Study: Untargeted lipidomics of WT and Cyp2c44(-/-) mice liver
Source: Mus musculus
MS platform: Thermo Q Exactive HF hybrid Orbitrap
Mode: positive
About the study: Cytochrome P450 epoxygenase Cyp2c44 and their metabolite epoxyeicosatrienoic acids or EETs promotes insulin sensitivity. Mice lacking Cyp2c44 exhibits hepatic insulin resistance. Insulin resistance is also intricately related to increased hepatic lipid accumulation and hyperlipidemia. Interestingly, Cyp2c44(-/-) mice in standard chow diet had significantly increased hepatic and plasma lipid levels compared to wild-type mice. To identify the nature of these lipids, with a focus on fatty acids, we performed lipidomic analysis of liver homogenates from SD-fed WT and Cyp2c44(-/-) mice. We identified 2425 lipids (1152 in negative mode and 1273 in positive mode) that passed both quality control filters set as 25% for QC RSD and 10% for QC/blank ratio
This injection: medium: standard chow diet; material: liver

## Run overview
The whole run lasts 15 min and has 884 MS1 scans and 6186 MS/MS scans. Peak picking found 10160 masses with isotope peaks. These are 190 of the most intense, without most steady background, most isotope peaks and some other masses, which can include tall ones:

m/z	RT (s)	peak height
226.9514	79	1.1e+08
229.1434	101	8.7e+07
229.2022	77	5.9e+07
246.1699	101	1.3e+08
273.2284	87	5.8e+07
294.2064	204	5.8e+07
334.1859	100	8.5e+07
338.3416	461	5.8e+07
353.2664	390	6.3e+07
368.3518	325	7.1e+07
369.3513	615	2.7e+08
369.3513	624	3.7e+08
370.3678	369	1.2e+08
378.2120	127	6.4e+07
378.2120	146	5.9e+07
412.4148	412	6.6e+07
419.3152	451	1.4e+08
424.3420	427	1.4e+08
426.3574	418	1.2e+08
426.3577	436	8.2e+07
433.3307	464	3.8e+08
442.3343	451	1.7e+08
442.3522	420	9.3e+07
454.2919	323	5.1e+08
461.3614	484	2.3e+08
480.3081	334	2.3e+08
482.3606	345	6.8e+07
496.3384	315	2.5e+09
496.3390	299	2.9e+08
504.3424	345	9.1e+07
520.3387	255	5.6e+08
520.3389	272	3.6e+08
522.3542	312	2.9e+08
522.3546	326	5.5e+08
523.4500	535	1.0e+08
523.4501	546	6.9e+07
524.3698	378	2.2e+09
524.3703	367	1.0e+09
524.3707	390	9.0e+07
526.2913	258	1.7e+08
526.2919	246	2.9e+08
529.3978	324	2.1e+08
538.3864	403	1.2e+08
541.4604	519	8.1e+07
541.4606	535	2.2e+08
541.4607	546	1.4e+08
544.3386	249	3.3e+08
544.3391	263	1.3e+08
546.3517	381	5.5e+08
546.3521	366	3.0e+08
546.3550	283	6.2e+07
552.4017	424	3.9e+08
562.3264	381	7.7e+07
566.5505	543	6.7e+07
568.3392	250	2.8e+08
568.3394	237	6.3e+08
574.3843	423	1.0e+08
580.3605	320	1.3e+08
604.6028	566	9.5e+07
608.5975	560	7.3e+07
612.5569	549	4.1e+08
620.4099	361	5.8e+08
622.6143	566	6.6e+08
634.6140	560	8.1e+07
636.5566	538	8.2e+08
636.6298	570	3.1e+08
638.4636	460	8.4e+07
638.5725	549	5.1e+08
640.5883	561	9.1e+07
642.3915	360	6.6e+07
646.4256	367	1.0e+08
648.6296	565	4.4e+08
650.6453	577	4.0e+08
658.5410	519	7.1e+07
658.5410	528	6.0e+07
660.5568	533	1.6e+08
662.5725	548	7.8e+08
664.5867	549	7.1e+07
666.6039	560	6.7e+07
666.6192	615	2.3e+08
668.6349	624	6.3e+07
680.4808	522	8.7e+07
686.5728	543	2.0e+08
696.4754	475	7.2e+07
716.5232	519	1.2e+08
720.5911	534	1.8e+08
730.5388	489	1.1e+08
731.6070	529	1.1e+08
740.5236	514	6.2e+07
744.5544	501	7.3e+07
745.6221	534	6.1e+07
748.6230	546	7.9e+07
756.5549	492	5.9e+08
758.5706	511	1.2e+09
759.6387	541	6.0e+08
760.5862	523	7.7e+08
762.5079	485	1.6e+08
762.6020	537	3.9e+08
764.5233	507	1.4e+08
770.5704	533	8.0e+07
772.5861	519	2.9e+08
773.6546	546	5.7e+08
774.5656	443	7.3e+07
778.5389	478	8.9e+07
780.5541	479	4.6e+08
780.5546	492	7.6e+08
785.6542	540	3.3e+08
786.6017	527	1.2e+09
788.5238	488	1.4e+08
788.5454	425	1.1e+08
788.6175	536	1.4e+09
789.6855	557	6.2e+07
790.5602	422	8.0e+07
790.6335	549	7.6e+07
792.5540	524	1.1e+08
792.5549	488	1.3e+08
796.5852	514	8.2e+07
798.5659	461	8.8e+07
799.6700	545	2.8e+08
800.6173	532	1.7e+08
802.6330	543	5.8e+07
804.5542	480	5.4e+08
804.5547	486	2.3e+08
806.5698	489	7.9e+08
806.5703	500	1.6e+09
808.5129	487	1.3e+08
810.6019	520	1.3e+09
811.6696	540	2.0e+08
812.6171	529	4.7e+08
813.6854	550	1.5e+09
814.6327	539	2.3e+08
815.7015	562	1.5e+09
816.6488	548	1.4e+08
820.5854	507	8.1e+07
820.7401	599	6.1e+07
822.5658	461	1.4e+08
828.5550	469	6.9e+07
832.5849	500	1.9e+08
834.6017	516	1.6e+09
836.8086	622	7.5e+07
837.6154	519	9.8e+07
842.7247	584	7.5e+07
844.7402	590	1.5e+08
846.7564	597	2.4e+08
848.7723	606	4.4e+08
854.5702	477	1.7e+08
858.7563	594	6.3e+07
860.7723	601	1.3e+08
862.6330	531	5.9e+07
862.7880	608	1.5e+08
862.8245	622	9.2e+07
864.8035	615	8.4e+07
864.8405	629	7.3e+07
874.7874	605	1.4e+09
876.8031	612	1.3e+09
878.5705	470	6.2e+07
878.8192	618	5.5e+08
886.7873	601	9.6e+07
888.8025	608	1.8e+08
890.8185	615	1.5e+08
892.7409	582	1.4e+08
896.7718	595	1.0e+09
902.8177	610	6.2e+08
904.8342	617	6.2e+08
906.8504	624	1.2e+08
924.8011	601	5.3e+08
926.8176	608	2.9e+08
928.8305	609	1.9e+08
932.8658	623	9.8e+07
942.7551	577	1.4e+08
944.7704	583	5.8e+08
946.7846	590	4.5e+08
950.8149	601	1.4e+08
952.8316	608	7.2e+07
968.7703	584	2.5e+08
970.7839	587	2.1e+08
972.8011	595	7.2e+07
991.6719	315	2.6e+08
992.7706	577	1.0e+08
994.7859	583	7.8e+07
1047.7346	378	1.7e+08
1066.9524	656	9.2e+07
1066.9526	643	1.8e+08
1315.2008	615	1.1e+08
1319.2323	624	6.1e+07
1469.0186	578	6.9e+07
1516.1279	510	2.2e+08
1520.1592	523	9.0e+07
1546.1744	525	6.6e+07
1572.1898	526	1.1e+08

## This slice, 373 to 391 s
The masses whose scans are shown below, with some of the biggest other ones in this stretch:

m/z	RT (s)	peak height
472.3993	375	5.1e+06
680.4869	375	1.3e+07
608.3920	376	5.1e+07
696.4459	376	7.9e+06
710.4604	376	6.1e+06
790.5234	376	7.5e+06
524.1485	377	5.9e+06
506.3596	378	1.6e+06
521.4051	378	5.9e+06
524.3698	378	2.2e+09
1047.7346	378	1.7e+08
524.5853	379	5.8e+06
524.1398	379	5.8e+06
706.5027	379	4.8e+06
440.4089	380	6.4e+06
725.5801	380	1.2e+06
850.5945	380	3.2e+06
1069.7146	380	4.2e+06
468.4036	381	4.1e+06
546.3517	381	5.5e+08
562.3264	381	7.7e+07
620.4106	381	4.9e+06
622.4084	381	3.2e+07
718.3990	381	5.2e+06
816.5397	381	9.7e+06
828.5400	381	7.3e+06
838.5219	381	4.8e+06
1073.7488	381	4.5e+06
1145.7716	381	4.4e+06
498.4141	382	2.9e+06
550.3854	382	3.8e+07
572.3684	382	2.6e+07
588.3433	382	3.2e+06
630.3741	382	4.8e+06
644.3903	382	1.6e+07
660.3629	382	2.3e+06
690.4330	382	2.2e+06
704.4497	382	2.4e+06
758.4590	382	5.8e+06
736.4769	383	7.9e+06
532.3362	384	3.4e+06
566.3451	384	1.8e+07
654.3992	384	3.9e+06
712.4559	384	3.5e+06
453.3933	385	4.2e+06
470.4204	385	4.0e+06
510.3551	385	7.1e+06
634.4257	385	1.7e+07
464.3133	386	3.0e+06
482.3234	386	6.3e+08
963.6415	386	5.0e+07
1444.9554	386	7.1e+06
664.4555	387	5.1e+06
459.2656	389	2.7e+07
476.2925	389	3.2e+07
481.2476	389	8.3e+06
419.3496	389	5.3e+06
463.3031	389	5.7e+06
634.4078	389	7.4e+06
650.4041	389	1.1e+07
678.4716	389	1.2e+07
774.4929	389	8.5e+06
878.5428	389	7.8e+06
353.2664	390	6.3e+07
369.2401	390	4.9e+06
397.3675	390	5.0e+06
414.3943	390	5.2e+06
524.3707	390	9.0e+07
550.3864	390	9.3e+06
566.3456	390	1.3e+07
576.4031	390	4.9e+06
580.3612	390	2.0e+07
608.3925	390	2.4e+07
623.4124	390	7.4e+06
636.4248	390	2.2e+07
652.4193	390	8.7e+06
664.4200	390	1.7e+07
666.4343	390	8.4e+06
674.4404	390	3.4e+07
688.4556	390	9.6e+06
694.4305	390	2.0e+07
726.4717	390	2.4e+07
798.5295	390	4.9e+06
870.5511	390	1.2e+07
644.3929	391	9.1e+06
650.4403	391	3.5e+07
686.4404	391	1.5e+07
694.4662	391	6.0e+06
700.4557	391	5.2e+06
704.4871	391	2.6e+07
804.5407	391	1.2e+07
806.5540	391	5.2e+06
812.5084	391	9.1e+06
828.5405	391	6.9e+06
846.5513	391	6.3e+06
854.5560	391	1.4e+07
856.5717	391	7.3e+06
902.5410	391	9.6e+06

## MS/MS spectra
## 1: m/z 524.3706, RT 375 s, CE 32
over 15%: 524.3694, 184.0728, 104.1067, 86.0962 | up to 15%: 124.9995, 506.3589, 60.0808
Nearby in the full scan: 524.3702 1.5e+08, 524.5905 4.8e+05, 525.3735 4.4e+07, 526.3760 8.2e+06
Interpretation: LPC 18:0, C26H54NO7P, [M+H]+; lysophosphatidylcholine by its class-specific fragments. The spectrum gives chain length, not branching or attachment site.
Annotated peaks: 60.0808 C3H10N+; 86.0962 C5H12N+; 104.1067 C5H14NO+; 124.9995 C2H6O4P+; 184.0728 C5H15NO4P+; 506.3589 C26H53NO6P+ (loss of H2O); 524.3694 C26H55NO7P+ (precursor)

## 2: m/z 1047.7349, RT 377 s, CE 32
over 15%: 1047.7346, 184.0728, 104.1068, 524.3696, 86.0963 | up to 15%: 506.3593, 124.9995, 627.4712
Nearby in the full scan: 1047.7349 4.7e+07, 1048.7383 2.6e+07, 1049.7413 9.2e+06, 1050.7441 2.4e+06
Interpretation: Elutes with scan 1, and together they fit one molecule, C26H54NO7P, as [M+H]+ there and [2M+H]+ here. The ion is then C52H109N2O14P2+.
Annotated peaks: 86.0963 C5H12N+; 104.1068 C5H14NO+; 124.9995 C2H6O4P+; 184.0728 C5H15NO4P+; 627.4712 C31H68N2O8P+; 1047.7346 C52H109N2O14P2+ (precursor)

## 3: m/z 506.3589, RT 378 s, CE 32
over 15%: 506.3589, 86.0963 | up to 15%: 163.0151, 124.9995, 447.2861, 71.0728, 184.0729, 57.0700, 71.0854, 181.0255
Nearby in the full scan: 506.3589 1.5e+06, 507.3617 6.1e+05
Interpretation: Comes out with scan 1, and together they fit one molecule, C26H54NO7P, as [M+H]+ there and [M+H-H2O]+ here. So this ion is probably C26H53NO6P+.
Annotated peaks: 57.0700 C4H9+; 71.0854 C5H11+; 86.0963 C5H12N+; 124.9995 C2H6O4P+; 163.0151 C5H8O4P+; 181.0255 C5H10O5P+; 184.0729 C5H15NO4P+; 447.2861 C23H44O6P+ (loss of C3H9N); 506.3589 C26H53NO6P+ (precursor)

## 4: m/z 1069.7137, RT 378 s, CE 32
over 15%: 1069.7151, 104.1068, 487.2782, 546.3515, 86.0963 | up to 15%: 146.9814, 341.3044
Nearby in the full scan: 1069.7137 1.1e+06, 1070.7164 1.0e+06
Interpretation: Ion formula C52H108N2NaO14P2+; adduct and structure open. (p = 0.99). Likely class: Glycerophospholipids.
Annotated peaks: 86.0963 C5H12N+; 104.1068 C5H14NO+; 146.9814 C2H5NaO4P+; 1069.7151 C52H108N2NaO14P2+ (precursor)

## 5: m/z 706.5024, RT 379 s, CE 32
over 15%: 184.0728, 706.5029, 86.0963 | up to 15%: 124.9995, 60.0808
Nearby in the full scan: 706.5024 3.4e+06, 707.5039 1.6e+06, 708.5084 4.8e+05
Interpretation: Candidate ion formulas, none certain: C37H73NO9P+, score 0.72. If right, neutral C37H72NO9P, [M+H]+. Under C37H73NO9P+: assigned ions: 184.0728 C5H15NO4P+, 124.9995 C2H6O4P+, 86.0963 C5H12N+, 60.0808 C3H10N+. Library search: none.

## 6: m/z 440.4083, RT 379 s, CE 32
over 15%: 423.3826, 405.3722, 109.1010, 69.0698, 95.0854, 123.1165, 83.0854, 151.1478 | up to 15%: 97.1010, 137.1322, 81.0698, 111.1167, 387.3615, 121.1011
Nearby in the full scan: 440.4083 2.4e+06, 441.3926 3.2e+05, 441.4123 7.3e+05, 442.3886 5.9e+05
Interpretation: Likely formula C27H50O3 ([M+NH4]+, ion C27H54NO3+). (p = 0.92).
Annotated peaks: 69.0698 C5H9+; 81.0698 C6H9+; 83.0854 C6H11+; 95.0854 C7H11+; 97.1010 C7H13+; 109.1010 C8H13+; 111.1167 C8H15+; 137.1322 C10H17+; 151.1478 C11H19+; 387.3615 C27H47O+ (loss of 2 H2O + NH3); 405.3722 C27H49O2+ (loss of H2O + NH3); 423.3826 C27H51O3+ (loss of NH3)

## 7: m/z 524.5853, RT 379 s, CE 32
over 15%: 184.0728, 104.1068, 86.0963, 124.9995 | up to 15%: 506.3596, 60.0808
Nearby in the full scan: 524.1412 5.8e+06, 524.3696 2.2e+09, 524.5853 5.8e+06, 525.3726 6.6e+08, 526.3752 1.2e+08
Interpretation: By mass alone: 104.1068 C5H14NO+, 86.0963 C5H12N+, 60.0808 C3H10N+. Possible markers: 104.1068 (choline). Formula: undetermined. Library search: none. The spectrum may be mixed.

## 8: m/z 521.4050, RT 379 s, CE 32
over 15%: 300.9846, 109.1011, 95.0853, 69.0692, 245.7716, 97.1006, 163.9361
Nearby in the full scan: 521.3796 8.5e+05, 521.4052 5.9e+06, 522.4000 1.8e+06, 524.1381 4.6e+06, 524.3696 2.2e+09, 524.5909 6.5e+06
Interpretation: By mass alone: 109.1011 C8H13+, 97.1006 C7H13+, 95.0853 C7H11+, 69.0692 C5H9+. Formula: undetermined. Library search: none.

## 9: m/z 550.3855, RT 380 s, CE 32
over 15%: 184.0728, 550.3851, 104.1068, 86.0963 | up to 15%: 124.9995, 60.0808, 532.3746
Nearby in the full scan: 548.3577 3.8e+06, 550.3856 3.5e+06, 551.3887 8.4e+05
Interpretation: LPC 20:1, C28H56NO7P, [M+H]+; lysophosphatidylcholine by its class-specific fragments.
Annotated peaks: 60.0808 C3H10N+; 86.0963 C5H12N+; 104.1068 C5H14NO+; 124.9995 C2H6O4P+; 184.0728 C5H15NO4P+; 532.3746 C28H55NO6P+ (loss of H2O); 550.3851 C28H57NO7P+ (precursor)

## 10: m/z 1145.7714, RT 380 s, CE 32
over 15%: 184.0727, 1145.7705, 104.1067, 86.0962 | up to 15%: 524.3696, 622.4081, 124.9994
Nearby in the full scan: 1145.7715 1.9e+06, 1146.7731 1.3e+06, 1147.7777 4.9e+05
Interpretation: By mass alone: 104.1067 C5H14NO+, 86.0962 C5H12N+. Possible markers: 104.1067 (choline). Formula: undetermined. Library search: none.

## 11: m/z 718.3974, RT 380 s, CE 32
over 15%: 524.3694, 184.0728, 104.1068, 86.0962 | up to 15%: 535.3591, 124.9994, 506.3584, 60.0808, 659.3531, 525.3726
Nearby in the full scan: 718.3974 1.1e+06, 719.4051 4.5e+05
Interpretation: By mass alone: 104.1068 C5H14NO+, 86.0962 C5H12N+, 60.0808 C3H10N+. Possible markers: 104.1068 (choline). Formula: undetermined. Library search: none.

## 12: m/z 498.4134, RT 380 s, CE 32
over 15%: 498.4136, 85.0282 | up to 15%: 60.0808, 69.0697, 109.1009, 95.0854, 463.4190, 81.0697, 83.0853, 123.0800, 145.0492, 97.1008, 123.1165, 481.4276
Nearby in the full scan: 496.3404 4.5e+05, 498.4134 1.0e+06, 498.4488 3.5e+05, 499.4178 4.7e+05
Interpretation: Fragments are those of a acylcarnitine. Mass fits CAR 22:1;O, C29H55NO5, as [M+H]+.
Annotated peaks: 60.0808 C3H10N+; 69.0697 C5H9+; 81.0697 C6H9+; 83.0853 C6H11+; 85.0282 C4H5O2+; 95.0854 C7H11+; 97.1008 C7H13+; 109.1009 C8H13+; 145.0492 C6H9O4+; 498.4136 C29H56NO5+ (precursor)

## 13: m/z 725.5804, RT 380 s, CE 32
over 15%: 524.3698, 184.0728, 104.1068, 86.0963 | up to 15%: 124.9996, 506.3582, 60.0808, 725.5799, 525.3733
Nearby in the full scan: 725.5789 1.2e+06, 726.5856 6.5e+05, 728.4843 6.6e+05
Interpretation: By mass alone: 104.1068 C5H14NO+, 86.0963 C5H12N+, 60.0808 C3H10N+. Possible markers: 104.1068 (choline). Formula: undetermined. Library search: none.

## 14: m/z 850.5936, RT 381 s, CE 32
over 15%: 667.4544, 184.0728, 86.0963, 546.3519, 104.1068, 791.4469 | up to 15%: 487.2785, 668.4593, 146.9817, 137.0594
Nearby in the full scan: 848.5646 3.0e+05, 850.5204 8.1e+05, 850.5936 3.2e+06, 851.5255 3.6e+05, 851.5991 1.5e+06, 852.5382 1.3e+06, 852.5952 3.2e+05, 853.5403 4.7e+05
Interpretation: By mass alone: 104.1068 C5H14NO+, 86.0963 C5H12N+. Possible markers: 104.1068 (choline). Formula: undetermined. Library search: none.

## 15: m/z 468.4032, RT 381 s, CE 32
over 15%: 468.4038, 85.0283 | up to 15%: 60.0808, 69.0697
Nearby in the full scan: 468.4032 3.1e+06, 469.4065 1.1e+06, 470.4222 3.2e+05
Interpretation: CAR 21:1, C28H53NO4, [M+H]+; acylcarnitine by its class-specific fragments. Double-bond position and branching are not determined.
Annotated peaks: 60.0808 C3H10N+; 69.0697 C5H9+; 85.0283 C4H5O2+; 468.4038 C28H54NO4+ (precursor)

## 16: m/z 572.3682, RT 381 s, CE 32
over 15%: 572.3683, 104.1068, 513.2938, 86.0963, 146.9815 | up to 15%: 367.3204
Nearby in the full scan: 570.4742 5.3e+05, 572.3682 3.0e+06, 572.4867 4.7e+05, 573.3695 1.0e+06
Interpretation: Elutes with scan 9, and the two masses fit one molecule, C28H56NO7P, as [M+H]+ there and [M+Na]+ here. So this ion is probably C28H56NNaO7P+.
Annotated peaks: 86.0963 C5H12N+; 104.1068 C5H14NO+; 146.9815 C2H5NaO4P+; 367.3204 C23H43O3+; 513.2938 C25H47NaO7P+ (loss of C3H9N); 572.3683 C28H56NNaO7P+ (precursor)

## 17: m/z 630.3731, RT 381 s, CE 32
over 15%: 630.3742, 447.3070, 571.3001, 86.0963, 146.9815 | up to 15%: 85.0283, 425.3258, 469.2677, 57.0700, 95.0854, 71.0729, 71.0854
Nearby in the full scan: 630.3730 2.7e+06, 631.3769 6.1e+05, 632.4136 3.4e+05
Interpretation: A weak lead: PC 22:1;O, C30H58NO9P, [M+Na]+. (p = 0.62).
Annotated peaks: 57.0700 C4H9+; 71.0854 C5H11+; 85.0283 C4H5O2+; 86.0963 C5H12N+; 95.0854 C7H11+; 146.9815 C2H5NaO4P+; 469.2677 C23H43NaO6P+ (loss of C7H15NO3); 571.3001 C27H49NaO9P+ (loss of C3H9N); 630.3742 C30H58NNaO9P+ (precursor)

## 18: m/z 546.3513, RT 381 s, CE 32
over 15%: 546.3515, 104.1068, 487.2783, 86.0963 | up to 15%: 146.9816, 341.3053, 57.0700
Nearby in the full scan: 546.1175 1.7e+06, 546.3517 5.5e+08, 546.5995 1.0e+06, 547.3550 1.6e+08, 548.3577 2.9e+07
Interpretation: Ion formula C26H54NNaO7P+; adduct and structure open. (p = 1.00).
Annotated peaks: 57.0700 C4H9+; 86.0963 C5H12N+; 104.1068 C5H14NO+; 146.9816 C2H5NaO4P+; 341.3053 C21H41O3+; 487.2783 C23H45NaO7P+ (loss of C3H9N); 546.3515 C26H54NNaO7P+ (precursor)

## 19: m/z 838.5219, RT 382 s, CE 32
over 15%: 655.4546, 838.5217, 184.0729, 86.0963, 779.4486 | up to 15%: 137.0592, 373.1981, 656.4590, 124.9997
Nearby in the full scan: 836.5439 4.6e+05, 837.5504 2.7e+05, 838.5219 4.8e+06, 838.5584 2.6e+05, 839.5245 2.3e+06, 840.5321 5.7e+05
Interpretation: Precursor loses C3H9N to 779.4486. By mass alone: 86.0963 C5H12N+. Formula: undetermined. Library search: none.

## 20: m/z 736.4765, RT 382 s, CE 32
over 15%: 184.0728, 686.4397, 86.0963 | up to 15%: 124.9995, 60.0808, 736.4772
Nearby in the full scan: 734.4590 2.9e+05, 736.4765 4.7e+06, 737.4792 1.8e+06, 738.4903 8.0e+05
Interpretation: By mass alone: 86.0963 C5H12N+. Candidate ion formulas, none certain: C37H71NO11P+, score 0.37. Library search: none.

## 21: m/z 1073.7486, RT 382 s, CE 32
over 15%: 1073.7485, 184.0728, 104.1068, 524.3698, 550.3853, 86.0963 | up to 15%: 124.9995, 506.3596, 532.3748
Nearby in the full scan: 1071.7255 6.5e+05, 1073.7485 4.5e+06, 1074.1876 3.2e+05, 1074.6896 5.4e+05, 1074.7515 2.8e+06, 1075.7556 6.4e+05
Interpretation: By mass alone: 104.1068 C5H14NO+, 86.0963 C5H12N+. Possible markers: 104.1068 (choline). Formula: undetermined. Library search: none.

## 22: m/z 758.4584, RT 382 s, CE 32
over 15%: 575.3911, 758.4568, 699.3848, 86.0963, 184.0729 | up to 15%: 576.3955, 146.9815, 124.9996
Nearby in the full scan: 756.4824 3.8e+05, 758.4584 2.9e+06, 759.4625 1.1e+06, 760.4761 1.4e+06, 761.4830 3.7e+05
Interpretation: Precursor loses C3H9N to 699.3848. By mass alone: 86.0963 C5H12N+. Candidate ion formulas, none certain: C37H70NNaO11P+, score 0.13. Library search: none.

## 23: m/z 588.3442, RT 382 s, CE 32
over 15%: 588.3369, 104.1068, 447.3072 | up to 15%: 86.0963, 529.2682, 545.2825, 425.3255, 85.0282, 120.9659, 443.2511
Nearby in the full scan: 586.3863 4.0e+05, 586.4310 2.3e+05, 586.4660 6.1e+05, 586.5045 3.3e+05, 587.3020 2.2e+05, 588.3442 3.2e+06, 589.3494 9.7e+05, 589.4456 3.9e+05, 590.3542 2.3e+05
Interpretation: Elutes with scan 9, and the two masses fit one molecule, C28H56NO7P, as [M+H]+ there and [M+K]+ here. Going by this scan only: Precursor loses C3H9N to 529.2682. By mass alone: 104.1068 C5H14NO+, 86.0963 C5H12N+, 85.0282 C4H5O2+. Possible markers: 104.1068 (choline), 86.0963 (leucine or isoleucine immonium). Formula: undetermined. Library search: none.

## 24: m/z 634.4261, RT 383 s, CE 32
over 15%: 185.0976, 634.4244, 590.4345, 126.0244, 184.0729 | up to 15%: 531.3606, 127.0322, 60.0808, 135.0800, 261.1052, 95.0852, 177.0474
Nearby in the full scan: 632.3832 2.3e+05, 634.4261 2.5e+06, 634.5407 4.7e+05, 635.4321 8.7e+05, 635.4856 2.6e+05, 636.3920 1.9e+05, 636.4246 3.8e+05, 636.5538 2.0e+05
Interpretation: Precursor loses CO2 to 590.4345. By mass alone: 60.0808 C3H10N+. Formula: undetermined. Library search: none.

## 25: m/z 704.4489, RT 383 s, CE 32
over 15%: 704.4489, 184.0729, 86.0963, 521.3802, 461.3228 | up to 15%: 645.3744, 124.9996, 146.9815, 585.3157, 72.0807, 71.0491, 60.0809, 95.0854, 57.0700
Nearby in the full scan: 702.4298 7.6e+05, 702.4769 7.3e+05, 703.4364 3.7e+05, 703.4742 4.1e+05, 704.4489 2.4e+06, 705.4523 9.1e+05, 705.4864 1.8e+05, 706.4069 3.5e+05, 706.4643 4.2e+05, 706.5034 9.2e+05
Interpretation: Precursor loses C3H9N to 645.3744. By mass alone: 86.0963 C5H12N+, 72.0807 C4H10N+. Formula: undetermined. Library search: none.

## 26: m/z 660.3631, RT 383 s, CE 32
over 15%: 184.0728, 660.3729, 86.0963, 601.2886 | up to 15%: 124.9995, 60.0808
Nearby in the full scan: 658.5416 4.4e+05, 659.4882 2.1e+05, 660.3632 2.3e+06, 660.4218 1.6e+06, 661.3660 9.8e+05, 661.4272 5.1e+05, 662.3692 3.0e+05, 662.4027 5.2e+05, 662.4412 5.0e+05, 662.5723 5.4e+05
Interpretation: Ion formula C31H60KNO9P+; adduct and structure open. This ion alone may not settle the call. (p = 0.96).
Annotated peaks: 60.0808 C3H10N+; 86.0963 C5H12N+; 601.2886 C28H51KO9P+ (loss of C3H9N)

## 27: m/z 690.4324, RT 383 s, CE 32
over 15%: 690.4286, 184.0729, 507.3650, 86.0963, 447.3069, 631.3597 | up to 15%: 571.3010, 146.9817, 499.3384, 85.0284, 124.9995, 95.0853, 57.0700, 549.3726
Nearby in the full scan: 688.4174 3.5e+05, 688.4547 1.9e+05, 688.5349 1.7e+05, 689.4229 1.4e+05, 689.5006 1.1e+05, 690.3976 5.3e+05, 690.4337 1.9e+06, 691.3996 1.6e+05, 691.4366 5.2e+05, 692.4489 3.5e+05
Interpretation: Precursor loses C3H9N to 631.3597. By mass alone: 95.0853 C7H11+, 86.0963 C5H12N+, 85.0284 C4H5O2+, 57.0700 C4H9+. Formula: undetermined. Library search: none.

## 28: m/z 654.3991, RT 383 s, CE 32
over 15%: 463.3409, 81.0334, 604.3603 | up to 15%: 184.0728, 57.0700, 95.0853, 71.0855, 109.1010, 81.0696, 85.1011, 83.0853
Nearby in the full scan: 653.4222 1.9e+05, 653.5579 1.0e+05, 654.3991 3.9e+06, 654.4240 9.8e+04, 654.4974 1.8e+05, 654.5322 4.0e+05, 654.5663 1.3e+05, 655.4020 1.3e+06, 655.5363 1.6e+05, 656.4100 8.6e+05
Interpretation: By mass alone: 109.1010 C8H13+, 95.0853 C7H11+, 71.0855 C5H11+, 57.0700 C4H9+. Candidate ion formulas, none certain: C31H61NO11P+, score 0.28; C38H56NO8+, score 0.10. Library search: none.

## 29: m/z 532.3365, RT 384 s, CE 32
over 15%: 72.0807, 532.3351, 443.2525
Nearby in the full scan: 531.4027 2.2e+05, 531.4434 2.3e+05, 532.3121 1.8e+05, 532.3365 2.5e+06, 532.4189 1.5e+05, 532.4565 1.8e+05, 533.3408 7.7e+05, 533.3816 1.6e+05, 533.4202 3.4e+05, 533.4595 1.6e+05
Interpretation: Likely formula C25H52NO7P ([M+Na]+, ion C25H52NNaO7P+). (p = 0.91). Likely class: Glycerophospholipids. This ion alone may not settle the call.
Annotated peaks: 72.0807 C4H10N+; 443.2525 C21H41NaO6P+ (loss of C4H11NO); 532.3351 C25H52NNaO7P+ (precursor)

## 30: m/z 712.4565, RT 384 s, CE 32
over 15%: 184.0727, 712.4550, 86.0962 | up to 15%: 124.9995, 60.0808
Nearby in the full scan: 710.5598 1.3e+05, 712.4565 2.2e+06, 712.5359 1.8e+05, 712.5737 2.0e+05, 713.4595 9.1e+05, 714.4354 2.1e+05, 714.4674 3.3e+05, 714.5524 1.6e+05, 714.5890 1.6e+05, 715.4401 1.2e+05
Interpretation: Ion formula C38H67NO9P+; adduct and structure open. (p = 0.96).
Annotated peaks: 60.0808 C3H10N+; 86.0962 C5H12N+; 124.9995 C2H6O4P+; 184.0727 C5H15NO4P+; 712.4550 C38H67NO9P+ (precursor)

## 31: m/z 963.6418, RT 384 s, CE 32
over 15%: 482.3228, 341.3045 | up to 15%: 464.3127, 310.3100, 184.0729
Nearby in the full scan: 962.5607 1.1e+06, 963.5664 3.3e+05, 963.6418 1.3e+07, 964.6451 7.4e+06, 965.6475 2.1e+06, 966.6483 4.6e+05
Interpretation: Ion formula C46H97N2O14P2+; adduct and structure open. (p = 0.95).
Annotated peaks: 184.0729 C5H15NO4P+; 310.3100 C20H40NO+; 341.3045 C21H41O3+

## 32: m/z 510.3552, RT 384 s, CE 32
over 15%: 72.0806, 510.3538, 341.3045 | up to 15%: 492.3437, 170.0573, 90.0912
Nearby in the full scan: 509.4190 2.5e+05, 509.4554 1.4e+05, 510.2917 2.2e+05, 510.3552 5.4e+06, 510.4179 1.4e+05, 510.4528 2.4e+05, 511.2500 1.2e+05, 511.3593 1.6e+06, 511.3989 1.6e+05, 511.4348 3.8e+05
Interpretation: Elutes with scan 29, and the two masses fit one molecule, C25H52NO7P, as [M+Na]+ there and [M+H]+ here. So this ion is probably C25H53NO7P+.
Candidates for C25H52NO7P [M+H]+, with the chance of each: CCCCCCCCCCCCCCCCCC(=O)OCC(O)COP(=O)(O)OCCN(C)C (0.46); CCCCCCCCCCCCCCCCCC(=O)OC(CO)COP(=O)(O)OCCN(C)C (0.03); not listed (0.51)
Annotated peaks: 72.0806 C4H10N+; 90.0912 C4H12NO+; 170.0573 C4H13NO4P+; 341.3045 C21H41O3+ (loss of C4H12NO4P); 492.3437 C25H51NO6P+ (loss of H2O); 510.3538 C25H53NO7P+ (precursor)

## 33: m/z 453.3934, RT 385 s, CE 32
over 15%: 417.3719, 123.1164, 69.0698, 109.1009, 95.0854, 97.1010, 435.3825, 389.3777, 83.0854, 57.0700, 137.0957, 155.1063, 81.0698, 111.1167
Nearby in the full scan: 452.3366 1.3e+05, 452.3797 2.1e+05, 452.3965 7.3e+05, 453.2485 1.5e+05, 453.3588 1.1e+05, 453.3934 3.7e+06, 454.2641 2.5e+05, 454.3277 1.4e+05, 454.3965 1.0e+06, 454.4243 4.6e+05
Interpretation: Likely formula C28H52O4 ([M+H]+, ion C28H53O4+). (p = 0.92).
Annotated peaks: 57.0700 C4H9+; 69.0698 C5H9+; 81.0698 C6H9+; 83.0854 C6H11+; 95.0854 C7H11+; 97.1010 C7H13+; 109.1009 C8H13+; 111.1167 C8H15+; 137.0957 C9H13O+; 155.1063 C9H15O2+; 389.3777 C27H49O+ (loss of CH2O2 + H2O); 417.3719 C28H49O2+ (loss of 2 H2O); 435.3825 C28H51O3+ (loss of H2O)

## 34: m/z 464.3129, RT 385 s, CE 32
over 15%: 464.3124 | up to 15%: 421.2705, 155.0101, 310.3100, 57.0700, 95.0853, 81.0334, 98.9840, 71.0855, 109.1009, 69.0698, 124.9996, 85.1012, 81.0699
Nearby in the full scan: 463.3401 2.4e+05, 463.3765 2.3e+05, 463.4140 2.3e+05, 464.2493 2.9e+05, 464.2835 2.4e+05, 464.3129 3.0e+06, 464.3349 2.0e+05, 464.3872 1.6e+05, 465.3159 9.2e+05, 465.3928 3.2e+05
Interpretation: Elutes with scan 31, which has this ion among its fragments, so it may be a piece broken off in the ion source. Without that clue: A weak lead: LPE 18:0, C23H48NO7P, [M+H-H2O]+. (p = 0.68).
Annotated peaks: 57.0700 C4H9+; 69.0698 C5H9+; 71.0855 C5H11+; 81.0334 C5H5O+; 81.0699 C6H9+; 85.1012 C6H13+; 95.0853 C7H11+; 98.9840 H4O4P+; 109.1009 C8H13+; 124.9996 C2H6O4P+; 155.0101 C3H8O5P+; 310.3100 C20H40NO+ (loss of C3H7O5P); 421.2705 C21H42O6P+ (loss of C2H5N); 464.3124 C23H47NO6P+ (precursor)

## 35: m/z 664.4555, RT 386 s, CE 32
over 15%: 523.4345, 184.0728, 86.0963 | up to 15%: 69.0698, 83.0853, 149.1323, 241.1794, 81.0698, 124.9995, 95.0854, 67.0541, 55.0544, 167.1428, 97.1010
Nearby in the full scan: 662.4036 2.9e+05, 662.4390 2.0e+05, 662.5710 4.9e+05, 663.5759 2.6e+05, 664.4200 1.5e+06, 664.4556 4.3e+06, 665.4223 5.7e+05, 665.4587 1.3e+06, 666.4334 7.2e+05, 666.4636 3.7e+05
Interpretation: Ion formula C34H67NO9P+; adduct and structure open. (p = 0.92). Likely class: Glycerophospholipids.
Annotated peaks: 55.0544 C4H7+; 67.0541 C5H7+; 69.0698 C5H9+; 81.0698 C6H9+; 83.0853 C6H11+; 86.0963 C5H12N+; 95.0854 C7H11+; 97.1010 C7H13+; 124.9995 C2H6O4P+; 149.1323 C11H17+; 167.1428 C11H19O+; 184.0728 C5H15NO4P+; 241.1794 C14H25O3+; 523.4345 C32H59O5+ (loss of C2H8NO4P)

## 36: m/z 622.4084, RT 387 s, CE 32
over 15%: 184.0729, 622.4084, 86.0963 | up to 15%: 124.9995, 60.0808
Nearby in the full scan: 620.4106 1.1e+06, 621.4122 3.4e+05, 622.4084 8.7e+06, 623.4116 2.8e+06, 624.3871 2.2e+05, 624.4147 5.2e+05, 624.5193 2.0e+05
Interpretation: Appears at about the same time as scan 26, and together they fit one molecule, C31H60NO9P, as [M+K]+ there and [M+H]+ here. So this ion is probably C31H61NO9P+.
Annotated peaks: 60.0808 C3H10N+; 86.0963 C5H12N+; 124.9995 C2H6O4P+; 184.0729 C5H15NO4P+; 622.4084 C31H61NO9P+ (precursor)

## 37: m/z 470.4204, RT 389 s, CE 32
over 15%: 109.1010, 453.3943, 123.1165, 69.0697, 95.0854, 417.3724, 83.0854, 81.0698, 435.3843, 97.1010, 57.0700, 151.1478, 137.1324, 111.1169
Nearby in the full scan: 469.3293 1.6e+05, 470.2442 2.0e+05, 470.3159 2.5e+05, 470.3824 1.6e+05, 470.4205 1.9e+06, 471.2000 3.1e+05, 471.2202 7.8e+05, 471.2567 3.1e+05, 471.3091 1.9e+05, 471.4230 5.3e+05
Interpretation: Appears at about the same time as scan 33, and together they fit one molecule, C28H52O4, as [M+H]+ there and [M+NH4]+ here. The ion is then C28H56NO4+.
Annotated peaks: 57.0700 C4H9+; 69.0697 C5H9+; 81.0698 C6H9+; 83.0854 C6H11+; 95.0854 C7H11+; 97.1010 C7H13+; 109.1010 C8H13+; 111.1169 C8H15+; 137.1324 C10H17+; 151.1478 C11H19+; 417.3724 C28H49O2+ (loss of 2 H2O + NH3); 435.3843 C28H51O3+ (loss of H2O + NH3); 453.3943 C28H53O4+ (loss of NH3)

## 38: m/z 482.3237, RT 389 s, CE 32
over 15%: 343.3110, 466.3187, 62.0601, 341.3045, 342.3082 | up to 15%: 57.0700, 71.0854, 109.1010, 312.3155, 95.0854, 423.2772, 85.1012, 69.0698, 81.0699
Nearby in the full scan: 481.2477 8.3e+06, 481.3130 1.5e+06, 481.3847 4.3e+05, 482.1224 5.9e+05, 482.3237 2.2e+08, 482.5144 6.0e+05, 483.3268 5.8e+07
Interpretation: Elutes with scan 34, and together they fit one molecule, C23H48NO7P, as [M+H-H2O]+ there and [M+H]+ here. Without that clue: [M+H]+ of C23H48NO7P; a weak lead is CCCCCCCCCCCCCC(=O)OC(COCCCC)COP(=O)(O)OCCN or something close to it. (p = 0.52). Likely class: Glycerophospholipids.
Annotated peaks: 57.0700 C4H9+; 62.0601 C2H8NO+; 69.0698 C5H9+; 71.0854 C5H11+; 81.0699 C6H9+; 85.1012 C6H13+; 95.0854 C7H11+; 109.1010 C8H13+; 341.3045 C21H41O3+ (loss of C2H8NO4P)

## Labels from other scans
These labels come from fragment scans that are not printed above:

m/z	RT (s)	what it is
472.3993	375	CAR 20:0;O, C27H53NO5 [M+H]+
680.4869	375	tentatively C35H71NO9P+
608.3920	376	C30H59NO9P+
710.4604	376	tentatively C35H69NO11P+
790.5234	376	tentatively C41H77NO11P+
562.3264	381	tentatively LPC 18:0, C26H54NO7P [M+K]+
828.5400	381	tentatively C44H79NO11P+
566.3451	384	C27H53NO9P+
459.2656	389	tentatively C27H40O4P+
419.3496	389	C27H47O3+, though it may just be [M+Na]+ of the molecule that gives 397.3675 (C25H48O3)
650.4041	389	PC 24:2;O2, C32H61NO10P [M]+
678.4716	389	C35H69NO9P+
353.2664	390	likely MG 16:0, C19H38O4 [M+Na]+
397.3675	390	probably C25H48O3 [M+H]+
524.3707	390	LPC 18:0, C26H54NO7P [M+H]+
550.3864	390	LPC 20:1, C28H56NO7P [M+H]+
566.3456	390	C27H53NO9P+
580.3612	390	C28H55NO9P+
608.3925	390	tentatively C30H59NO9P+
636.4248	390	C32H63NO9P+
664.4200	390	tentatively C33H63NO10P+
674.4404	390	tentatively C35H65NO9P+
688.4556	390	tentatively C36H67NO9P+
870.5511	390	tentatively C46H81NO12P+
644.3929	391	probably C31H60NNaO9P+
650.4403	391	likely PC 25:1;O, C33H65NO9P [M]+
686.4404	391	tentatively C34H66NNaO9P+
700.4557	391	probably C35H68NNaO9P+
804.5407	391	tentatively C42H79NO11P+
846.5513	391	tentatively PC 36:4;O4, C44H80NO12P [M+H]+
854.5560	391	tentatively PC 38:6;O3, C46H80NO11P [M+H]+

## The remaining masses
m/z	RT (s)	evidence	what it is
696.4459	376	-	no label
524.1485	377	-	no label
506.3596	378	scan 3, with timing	probably [M+H-H2O]+ of the molecule that gives 524.3698 (LPC 18:0)
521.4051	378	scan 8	no label
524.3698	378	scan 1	LPC 18:0, C26H54NO7P [M+H]+
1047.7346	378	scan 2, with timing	probably [2M+H]+ of the molecule that gives 524.3698 (LPC 18:0)
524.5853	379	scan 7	no label
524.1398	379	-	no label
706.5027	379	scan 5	no label
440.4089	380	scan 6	probably C27H50O3 [M+NH4]+
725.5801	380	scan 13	no label
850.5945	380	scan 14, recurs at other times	no label (perhaps background, or a peak's tail)
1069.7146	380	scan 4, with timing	probably [2M+Na]+ of the molecule that gives 562.3264 (tentatively LPC 18:0)
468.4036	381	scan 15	CAR 21:1, C28H53NO4 [M+H]+
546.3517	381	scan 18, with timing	probably [M+Na]+ of the molecule that gives 562.3264 (tentatively LPC 18:0)
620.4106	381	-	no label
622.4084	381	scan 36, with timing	probably [M+H]+ of the molecule that gives 660.3629 (C31H60NO9P)
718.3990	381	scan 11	no label
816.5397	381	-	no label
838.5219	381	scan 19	no label
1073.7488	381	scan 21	no label
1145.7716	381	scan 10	no label
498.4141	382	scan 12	CAR 22:1;O, C29H55NO5 [M+H]+
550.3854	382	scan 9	LPC 20:1, C28H56NO7P [M+H]+
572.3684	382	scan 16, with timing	probably [M+Na]+ of the molecule that gives 550.3854 (LPC 20:1)
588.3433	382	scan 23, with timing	probably [M+K]+ of the molecule that gives 550.3854 (LPC 20:1)
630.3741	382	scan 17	tentatively PC 22:1;O, C30H58NO9P [M+Na]+
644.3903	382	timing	probably [M+Na]+ of the molecule that gives 660.3629 (C31H60NO9P)
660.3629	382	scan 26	probably C31H60KNO9P+, which with 622.4084 and 644.3903 fits [M+K]+ of C31H60NO9P
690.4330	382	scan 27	no label
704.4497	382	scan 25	no label
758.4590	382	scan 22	no label
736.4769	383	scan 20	no label
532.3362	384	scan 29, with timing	probably [M+Na]+ of the molecule that gives 510.3551 (C25H52NO7P)
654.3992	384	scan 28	no label
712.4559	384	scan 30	C38H67NO9P+
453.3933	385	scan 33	probably C28H52O4 [M+H]+
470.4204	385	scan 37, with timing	probably [M+NH4]+ of the molecule that gives 453.3933 (C28H52O4)
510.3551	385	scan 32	probably C25H52NO7P [M+H]+
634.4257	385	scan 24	no label
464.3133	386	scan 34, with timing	probably [M+H-H2O]+ of the molecule that gives 482.3234 (tentatively CCCCCCCCCCCCCC(=O)OC(COCCCC)COP(=O)(O)OCCN or an isomer)
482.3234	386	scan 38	tentatively CCCCCCCCCCCCCC(=O)OC(COCCCC)COP(=O)(O)OCCN or an isomer, C23H48NO7P [M+H]+
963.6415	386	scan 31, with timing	probably [2M+H]+ of the molecule that gives 482.3234 (tentatively CCCCCCCCCCCCCC(=O)OC(COCCCC)COP(=O)(O)OCCN or an isomer)
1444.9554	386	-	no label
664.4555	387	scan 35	C34H67NO9P+
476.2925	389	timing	probably [M+NH4]+ of the molecule that gives 459.2656 (tentatively C27H39O4P)
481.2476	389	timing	probably [M+Na]+ of the molecule that gives 459.2656 (tentatively C27H39O4P)
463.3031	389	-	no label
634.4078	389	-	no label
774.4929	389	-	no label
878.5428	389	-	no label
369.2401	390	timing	probably [M+K]+ of the molecule that gives 353.2664 (likely MG 16:0)
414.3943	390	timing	probably [M+NH4]+ of the molecule that gives 397.3675 (C25H48O3)
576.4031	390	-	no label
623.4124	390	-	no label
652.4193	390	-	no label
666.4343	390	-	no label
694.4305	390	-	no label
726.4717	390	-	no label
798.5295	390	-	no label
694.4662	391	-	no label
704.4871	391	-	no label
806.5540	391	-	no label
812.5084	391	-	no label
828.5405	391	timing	probably [M+H-H2O]+ of the molecule that gives 846.5513 (tentatively PC 36:4;O4)
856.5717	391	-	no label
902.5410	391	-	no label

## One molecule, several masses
- At 378 s, 3 masses probably come from one molecule, LPC 18:0 (C26H54NO7P): 524.3698 [M+H]+, 506.3596 [M+H-H2O]+ and 1047.7346 [2M+H]+.
- At 381 s, 3 masses probably come from one molecule, tentatively LPC 18:0 (C26H54NO7P): 562.3264 [M+K]+, 546.3517 [M+Na]+ and 1069.7146 [2M+Na]+.
- At 382 s, 3 masses probably come from one molecule, LPC 20:1 (C28H56NO7P): 550.3854 [M+H]+, 572.3684 [M+Na]+ and 588.3433 [M+K]+.
- At 382 s, 3 masses probably come from one molecule, C31H60NO9P: 660.3629 [M+K]+, 622.4084 [M+H]+ and 644.3903 [M+Na]+.
- At 385 s, 2 masses probably come from one molecule, C25H52NO7P: 510.3551 [M+H]+ and 532.3362 [M+Na]+.
- At 385 s, 2 masses probably come from one molecule, C28H52O4: 453.3933 [M+H]+ and 470.4204 [M+NH4]+.
- At 386 s, 3 masses probably come from one molecule, tentatively CCCCCCCCCCCCCC(=O)OC(COCCCC)COP(=O)(O)OCCN or an isomer (C23H48NO7P): 482.3234 [M+H]+, 464.3133 [M+H-H2O]+ and 963.6415 [2M+H]+.
- At 389 s, 3 masses probably come from one molecule, C27H39O4P: 459.2656 [M+H]+, 481.2476 [M+Na]+ and 476.2925 [M+NH4]+.
- At 390 s, 2 masses probably come from one molecule, likely MG 16:0 (C19H38O4): 353.2664 [M+Na]+ and 369.2401 [M+K]+.
- At 390 s, 2 masses probably come from one molecule, C25H48O3: 397.3675 [M+H]+ and 414.3943 [M+NH4]+.
- At 391 s, 2 masses probably come from one molecule, tentatively PC 36:4;O4 (C44H80NO12P): 846.5513 [M+H]+ and 828.5405 [M+H-H2O]+.